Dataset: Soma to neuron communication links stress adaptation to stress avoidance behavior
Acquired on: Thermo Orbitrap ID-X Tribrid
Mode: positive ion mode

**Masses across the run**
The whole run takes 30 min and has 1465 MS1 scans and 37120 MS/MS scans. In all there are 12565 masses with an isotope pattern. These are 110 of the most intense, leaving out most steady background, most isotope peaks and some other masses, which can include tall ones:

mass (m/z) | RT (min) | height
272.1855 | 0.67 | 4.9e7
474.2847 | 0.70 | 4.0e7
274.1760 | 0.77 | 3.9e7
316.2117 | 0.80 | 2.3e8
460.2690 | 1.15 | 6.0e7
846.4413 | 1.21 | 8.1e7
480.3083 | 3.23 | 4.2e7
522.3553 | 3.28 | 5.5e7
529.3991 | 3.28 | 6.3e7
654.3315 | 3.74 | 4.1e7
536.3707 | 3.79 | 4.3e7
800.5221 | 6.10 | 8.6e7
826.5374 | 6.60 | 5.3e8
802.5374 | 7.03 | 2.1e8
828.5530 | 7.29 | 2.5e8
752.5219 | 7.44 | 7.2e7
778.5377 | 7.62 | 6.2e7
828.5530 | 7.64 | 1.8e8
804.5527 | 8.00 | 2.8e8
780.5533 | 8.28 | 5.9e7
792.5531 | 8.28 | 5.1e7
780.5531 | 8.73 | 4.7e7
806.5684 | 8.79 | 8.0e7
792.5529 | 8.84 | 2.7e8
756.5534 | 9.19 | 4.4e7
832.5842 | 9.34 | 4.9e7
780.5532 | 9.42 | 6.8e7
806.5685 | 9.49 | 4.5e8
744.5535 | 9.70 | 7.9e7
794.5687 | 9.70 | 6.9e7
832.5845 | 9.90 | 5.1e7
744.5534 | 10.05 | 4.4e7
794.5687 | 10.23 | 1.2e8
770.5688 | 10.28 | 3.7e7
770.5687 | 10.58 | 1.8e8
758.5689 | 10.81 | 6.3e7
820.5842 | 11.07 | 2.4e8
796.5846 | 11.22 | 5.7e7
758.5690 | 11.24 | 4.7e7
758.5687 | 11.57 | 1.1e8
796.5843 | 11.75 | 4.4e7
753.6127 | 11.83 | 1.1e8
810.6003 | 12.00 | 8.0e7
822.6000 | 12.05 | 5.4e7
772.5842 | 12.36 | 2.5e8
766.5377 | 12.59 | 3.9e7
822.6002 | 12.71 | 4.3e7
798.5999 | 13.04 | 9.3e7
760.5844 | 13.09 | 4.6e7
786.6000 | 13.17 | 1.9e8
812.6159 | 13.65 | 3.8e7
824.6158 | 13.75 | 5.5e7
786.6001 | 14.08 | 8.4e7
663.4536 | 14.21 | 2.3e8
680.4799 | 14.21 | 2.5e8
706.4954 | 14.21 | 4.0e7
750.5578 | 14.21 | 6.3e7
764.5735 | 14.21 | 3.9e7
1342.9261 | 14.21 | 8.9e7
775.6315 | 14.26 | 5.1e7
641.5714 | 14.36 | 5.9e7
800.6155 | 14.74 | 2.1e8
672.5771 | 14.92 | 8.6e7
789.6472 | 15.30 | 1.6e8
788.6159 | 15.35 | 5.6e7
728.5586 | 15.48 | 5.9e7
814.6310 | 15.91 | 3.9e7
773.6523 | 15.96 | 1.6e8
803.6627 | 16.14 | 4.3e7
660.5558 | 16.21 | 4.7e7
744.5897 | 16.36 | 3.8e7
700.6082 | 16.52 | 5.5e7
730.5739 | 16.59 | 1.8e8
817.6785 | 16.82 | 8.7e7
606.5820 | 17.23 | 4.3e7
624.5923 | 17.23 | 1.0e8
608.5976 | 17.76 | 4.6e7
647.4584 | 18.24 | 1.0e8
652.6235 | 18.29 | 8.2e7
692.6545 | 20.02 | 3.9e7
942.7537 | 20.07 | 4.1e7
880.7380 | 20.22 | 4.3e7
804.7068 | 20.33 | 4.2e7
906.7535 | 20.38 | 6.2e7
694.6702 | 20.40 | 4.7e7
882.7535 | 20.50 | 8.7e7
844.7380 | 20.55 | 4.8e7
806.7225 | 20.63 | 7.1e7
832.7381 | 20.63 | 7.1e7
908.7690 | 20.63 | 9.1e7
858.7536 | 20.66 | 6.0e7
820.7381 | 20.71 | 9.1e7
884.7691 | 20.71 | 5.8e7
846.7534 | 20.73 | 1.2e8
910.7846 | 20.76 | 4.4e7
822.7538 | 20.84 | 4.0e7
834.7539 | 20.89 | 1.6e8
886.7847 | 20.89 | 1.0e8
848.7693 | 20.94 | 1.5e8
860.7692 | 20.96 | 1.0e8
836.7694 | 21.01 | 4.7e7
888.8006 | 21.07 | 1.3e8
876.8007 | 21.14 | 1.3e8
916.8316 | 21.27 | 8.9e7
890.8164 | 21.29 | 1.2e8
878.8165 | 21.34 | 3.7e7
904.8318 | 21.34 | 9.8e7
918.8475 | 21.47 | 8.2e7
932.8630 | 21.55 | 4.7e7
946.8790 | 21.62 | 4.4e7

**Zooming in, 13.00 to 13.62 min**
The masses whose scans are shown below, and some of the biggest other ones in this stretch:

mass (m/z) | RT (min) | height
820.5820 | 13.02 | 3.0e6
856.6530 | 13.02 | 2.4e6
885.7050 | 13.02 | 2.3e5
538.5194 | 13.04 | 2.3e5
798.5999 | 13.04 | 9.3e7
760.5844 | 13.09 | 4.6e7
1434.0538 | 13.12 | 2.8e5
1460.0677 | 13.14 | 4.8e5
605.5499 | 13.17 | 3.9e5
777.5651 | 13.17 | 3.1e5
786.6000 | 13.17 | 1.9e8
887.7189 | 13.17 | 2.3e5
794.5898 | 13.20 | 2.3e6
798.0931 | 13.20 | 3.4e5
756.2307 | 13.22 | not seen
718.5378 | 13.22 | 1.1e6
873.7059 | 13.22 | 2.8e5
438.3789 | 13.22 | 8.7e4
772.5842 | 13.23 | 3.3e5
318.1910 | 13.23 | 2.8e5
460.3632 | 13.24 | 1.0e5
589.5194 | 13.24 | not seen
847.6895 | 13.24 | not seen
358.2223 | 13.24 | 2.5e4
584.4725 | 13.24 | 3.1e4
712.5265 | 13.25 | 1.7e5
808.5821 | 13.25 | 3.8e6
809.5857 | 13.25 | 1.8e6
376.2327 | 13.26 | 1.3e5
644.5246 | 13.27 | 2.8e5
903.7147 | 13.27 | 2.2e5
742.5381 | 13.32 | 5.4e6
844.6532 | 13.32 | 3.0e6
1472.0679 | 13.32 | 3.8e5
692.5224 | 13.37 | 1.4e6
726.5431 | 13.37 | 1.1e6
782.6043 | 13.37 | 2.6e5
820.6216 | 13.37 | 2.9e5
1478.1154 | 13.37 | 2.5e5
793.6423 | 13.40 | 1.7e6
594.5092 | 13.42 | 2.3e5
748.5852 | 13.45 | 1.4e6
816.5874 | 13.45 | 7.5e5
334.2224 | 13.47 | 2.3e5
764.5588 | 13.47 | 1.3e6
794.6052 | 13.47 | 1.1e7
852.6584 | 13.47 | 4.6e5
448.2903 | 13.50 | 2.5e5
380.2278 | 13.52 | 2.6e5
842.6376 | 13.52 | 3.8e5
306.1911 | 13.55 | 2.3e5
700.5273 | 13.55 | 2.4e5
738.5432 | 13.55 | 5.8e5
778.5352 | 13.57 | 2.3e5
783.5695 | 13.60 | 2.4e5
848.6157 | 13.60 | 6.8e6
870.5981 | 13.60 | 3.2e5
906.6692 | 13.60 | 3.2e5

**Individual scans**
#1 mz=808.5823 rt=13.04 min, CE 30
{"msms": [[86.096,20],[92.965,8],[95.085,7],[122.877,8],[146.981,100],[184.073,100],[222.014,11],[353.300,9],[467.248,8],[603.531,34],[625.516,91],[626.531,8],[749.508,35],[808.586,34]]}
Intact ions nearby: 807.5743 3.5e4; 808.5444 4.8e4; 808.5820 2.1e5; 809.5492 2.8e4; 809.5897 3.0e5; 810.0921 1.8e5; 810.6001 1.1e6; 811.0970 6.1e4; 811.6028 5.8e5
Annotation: Precursor loses C3H9N to 749.508. Small ions: 95.085 C7H11+, 86.096 C5H12N+. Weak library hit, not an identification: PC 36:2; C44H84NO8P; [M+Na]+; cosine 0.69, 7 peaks.

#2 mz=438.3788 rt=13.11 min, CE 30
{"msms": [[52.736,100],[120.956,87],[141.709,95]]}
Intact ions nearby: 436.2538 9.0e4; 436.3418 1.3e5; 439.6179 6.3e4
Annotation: Ion formula probably C23H52NO6+. A better scan would help confirm this. Some main peaks are unassigned, so the spectrum may be mixed.

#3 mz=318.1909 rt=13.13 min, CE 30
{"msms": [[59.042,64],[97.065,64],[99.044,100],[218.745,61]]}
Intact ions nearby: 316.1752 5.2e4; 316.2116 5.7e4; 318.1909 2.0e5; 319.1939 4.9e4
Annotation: Fragments: 99.044 C5H7O2+, 97.065 C6H9O+. Ion formula probably C15H28NO6+. (p = 0.82)

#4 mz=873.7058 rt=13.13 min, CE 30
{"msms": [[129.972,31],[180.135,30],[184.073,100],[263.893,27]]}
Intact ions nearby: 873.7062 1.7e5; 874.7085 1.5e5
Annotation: Ion formula probably C49H98N2O8P+.

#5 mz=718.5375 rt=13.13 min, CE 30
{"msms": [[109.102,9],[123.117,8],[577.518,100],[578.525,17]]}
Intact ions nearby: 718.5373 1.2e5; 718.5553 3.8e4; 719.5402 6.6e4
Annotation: Fragments: 578.525 C33H73NO4P+, 577.518 C37H69O4+, 123.117 C9H15+. Likely formula C39H76NO8P ([M+H]+, ion C39H77NO8P+). (p = 0.97)

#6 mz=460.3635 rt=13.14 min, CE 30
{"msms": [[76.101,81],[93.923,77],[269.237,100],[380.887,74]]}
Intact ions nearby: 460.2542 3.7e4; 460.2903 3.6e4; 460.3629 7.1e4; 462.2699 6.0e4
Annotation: Ion formula probably C25H50NO6+. A better scan would help confirm this. Some main peaks are unassigned, so the spectrum may be mixed. The spectrum may be mixed.

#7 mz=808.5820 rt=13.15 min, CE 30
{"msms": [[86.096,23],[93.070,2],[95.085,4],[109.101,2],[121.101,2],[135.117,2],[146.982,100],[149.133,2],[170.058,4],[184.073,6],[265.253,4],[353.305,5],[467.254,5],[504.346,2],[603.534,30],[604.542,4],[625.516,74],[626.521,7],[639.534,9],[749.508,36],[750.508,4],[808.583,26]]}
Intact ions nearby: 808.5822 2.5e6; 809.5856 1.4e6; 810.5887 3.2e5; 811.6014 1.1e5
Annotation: Fragment formulas: 749.508 C41H75NaO8P+, 603.534 C39H71O4+, 146.982 C2H5NaO4P+, 86.096 C5H12N+. Composition C44H84NNaO8P+; not identified further. (p = 0.95)

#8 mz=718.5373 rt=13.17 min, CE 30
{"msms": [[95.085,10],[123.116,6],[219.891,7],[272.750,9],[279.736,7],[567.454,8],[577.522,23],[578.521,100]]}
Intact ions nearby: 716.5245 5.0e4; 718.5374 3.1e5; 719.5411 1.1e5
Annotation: Ion formula probably C39H77NO8P+. A better scan would help confirm this.

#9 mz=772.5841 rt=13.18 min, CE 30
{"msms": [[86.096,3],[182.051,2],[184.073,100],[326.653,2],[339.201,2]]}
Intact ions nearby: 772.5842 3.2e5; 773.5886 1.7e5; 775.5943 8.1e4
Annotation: Composition C43H83NO8P+; not identified further. (p = 0.97) Class: Glycerophospholipids.

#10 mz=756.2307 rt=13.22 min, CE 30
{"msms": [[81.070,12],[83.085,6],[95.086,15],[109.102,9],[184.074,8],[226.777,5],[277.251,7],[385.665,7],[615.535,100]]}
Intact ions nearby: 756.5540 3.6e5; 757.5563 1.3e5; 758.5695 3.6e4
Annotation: Small ions: 95.086 C7H11+, 83.085 C6H11+, 81.070 C6H9+.

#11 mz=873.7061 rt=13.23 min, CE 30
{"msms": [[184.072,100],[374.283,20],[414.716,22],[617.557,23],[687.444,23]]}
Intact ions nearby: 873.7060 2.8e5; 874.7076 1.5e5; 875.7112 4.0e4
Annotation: Ion formula probably C49H98N2O8P+.

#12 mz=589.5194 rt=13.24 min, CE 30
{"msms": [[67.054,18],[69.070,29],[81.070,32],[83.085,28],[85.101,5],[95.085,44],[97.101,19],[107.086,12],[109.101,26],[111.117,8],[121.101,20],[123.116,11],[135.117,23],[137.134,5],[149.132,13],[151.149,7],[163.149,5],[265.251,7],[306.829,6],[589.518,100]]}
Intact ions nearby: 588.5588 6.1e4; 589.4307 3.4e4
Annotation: Fragments: 95.085 C7H11+, 81.070 C6H9+, 69.070 C5H9+. Composition C38H69O4+; not identified further. (p = 0.99) Class: Glycerolipids.

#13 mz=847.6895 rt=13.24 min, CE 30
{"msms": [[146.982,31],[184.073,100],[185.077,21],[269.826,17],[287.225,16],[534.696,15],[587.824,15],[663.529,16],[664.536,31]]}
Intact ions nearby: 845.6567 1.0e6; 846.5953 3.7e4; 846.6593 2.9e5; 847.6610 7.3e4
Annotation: Probably PC 39:1, C47H92NO8P, as [M+NH4]+.

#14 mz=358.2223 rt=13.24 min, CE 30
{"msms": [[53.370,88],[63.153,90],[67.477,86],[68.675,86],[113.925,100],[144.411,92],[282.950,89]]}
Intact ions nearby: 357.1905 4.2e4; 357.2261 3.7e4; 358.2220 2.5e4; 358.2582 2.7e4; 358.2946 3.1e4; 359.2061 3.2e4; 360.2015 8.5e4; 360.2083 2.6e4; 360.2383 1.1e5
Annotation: Ion formula probably C18H32NO6+. This ion alone may not settle the call. Some main peaks are unassigned, so the spectrum may be mixed. The spectrum may be mixed.

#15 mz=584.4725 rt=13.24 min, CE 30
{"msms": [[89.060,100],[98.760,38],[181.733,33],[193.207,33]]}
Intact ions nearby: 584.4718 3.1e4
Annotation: Composition C30H66NO9+; not identified further. A better scan would help confirm this. Some main peaks are unassigned, so the spectrum may be mixed.

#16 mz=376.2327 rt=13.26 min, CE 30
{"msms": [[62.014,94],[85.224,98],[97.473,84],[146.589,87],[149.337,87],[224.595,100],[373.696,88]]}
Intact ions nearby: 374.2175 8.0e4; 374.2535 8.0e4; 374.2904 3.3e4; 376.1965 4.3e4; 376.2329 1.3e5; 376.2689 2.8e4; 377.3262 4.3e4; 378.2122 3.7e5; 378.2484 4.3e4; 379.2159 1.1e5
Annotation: Ion formula probably C18H34NO7+. A better scan would help confirm this. Some main peaks are unassigned, so the spectrum may be mixed.

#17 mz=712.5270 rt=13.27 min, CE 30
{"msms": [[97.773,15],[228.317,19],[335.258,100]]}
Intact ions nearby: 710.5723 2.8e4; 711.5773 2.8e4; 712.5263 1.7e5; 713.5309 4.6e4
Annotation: Composition C40H75NO7P+; not identified further. (p = 0.97) Class: Glycerophospholipids. A better scan would help confirm this.

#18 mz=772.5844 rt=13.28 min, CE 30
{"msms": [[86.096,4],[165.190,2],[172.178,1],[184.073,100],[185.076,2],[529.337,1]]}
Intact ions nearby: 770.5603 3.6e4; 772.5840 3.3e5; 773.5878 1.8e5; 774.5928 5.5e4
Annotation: Composition C43H83NO8P+; not identified further. (p = 1.00)

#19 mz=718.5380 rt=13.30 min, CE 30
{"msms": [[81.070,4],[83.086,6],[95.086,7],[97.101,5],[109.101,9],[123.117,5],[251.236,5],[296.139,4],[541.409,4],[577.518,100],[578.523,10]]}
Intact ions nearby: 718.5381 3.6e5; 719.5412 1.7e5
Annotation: Assigned ions: 577.518 C37H69O4+, 251.236 C17H31O+, 109.101 C8H13+, 97.101 C7H13+, 95.086 C7H11+, 83.086 C6H11+. Lipid: PE 34:1 (C39H76NO8P, [M+H]+). Sum composition; the individual chains are not resolved.

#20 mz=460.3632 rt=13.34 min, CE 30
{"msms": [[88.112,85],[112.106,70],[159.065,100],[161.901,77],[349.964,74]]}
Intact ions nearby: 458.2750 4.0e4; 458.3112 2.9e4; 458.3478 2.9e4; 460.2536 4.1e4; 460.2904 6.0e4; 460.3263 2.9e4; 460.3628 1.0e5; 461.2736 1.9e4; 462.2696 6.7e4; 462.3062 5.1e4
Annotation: Ion formula probably C25H50NO6+. Some main peaks are unassigned, so the spectrum may be mixed. The spectrum may be mixed.

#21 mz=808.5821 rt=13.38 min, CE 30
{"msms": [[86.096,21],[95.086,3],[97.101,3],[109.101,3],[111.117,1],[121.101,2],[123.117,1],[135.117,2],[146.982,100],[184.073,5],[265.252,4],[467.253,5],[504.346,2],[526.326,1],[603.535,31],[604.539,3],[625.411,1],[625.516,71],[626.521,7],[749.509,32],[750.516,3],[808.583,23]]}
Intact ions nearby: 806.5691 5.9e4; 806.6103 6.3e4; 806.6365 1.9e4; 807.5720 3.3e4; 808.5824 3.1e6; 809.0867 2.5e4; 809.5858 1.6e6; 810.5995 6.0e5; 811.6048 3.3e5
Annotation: Precursor loses C3H9N to 749.509. Fragment formulas: 749.509 C41H75NaO8P+, 603.535 C39H71O4+, 467.253 C23H41NaO6P+, 146.982 C2H5NaO4P+, 86.096 C5H12N+. Composition C44H84NNaO8P+; not identified further. (p = 0.95)

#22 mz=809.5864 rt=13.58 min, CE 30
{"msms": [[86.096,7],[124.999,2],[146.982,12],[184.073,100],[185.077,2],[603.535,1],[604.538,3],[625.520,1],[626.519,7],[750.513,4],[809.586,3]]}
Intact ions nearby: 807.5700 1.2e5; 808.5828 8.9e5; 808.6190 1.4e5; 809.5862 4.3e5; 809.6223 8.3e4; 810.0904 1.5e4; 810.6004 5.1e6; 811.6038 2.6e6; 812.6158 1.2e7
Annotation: Ion formula probably C44H84NNaO8P+. (p = 0.75) Class: Glycerophospholipids. The selected precursor is its M+1 isotope peak.

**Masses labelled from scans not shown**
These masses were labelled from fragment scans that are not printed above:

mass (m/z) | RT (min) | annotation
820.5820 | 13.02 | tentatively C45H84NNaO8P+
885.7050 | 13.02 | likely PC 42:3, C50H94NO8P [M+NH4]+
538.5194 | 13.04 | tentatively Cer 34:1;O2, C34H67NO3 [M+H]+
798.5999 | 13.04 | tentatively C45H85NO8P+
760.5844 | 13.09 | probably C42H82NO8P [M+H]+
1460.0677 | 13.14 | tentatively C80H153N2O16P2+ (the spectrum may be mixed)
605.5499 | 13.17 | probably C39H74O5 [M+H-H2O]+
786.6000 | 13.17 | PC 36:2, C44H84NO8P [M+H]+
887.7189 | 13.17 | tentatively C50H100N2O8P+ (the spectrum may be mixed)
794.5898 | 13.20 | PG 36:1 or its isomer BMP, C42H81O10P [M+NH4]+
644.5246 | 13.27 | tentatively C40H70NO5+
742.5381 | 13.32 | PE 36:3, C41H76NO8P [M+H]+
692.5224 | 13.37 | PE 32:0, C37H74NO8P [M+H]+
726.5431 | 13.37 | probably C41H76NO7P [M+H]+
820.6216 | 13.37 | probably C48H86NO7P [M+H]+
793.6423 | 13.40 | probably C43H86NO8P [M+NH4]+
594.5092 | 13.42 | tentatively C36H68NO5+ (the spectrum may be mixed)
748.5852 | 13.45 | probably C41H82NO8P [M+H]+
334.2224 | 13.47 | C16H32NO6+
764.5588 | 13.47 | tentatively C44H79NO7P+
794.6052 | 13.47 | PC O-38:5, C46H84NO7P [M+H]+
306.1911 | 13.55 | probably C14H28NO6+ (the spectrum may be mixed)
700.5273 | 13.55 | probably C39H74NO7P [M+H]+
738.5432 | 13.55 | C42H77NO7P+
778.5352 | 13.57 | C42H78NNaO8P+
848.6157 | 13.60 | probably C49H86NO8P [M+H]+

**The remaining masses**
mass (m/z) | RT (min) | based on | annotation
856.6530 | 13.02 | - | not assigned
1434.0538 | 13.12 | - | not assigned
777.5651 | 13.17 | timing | probably [M+H]+ of the molecule that gives 794.5898 (PG 36:1 or its isomer BMP)
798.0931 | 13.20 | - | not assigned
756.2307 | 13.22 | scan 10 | not assigned
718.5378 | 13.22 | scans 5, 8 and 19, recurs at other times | PE 34:1, C39H76NO8P [M+H]+ (perhaps background, or a peak's tail)
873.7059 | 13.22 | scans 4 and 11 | tentatively C49H98N2O8P+
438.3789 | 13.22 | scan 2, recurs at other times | tentatively C23H52NO6+ (the spectrum may be mixed) (perhaps background, or a peak's tail)
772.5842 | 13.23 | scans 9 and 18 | C43H83NO8P+
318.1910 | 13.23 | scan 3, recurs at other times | tentatively C15H28NO6+ (perhaps background, or a peak's tail)
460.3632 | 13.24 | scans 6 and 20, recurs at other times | tentatively C25H50NO6+ (the spectrum may be mixed) (perhaps background, or a peak's tail)
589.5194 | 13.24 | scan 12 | C38H69O4+ (not in the survey scan, so doubtful)
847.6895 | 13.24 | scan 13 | likely PC 39:1, C47H92NO8P [M+NH4]+ (not in the survey scan, so doubtful)
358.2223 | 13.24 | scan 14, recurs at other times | tentatively C18H32NO6+ (the spectrum may be mixed) (perhaps background, or a peak's tail)
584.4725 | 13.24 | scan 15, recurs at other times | probably C30H66NO9+ (the spectrum may be mixed) (perhaps background, or a peak's tail)
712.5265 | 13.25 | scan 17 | probably C40H75NO7P+
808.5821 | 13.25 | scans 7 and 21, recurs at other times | C44H84NNaO8P+ (perhaps background, or a peak's tail)
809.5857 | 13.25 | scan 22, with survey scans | probably an isotope peak of 808.5821
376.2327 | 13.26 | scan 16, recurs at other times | tentatively C18H34NO7+ (the spectrum may be mixed) (perhaps background, or a peak's tail)
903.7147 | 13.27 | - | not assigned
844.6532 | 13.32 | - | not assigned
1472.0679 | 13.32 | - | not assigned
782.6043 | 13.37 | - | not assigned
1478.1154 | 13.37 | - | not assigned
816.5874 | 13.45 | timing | probably [M+Na]+ of the molecule that gives 794.6052 (PC O-38:5)
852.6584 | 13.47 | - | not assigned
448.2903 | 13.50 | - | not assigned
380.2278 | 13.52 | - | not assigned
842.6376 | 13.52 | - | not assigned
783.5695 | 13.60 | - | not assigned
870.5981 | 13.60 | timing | probably [M+Na]+ of the molecule that gives 848.6157 (C49H86NO8P)
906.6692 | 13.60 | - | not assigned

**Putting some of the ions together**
- At 13.20 min, 2 masses probably come from one molecule, PG 36:1 or its isomer BMP (C42H81O10P): 794.5898 [M+NH4]+ and 777.5651 [M+H]+.
- At 13.47 min, 2 masses probably come from one molecule, PC O-38:5 (C46H84NO7P): 794.6052 [M+H]+ and 816.5874 [M+Na]+.
- At 13.60 min, 2 masses probably come from one molecule, C49H86NO8P: 848.6157 [M+H]+ and 870.5981 [M+Na]+.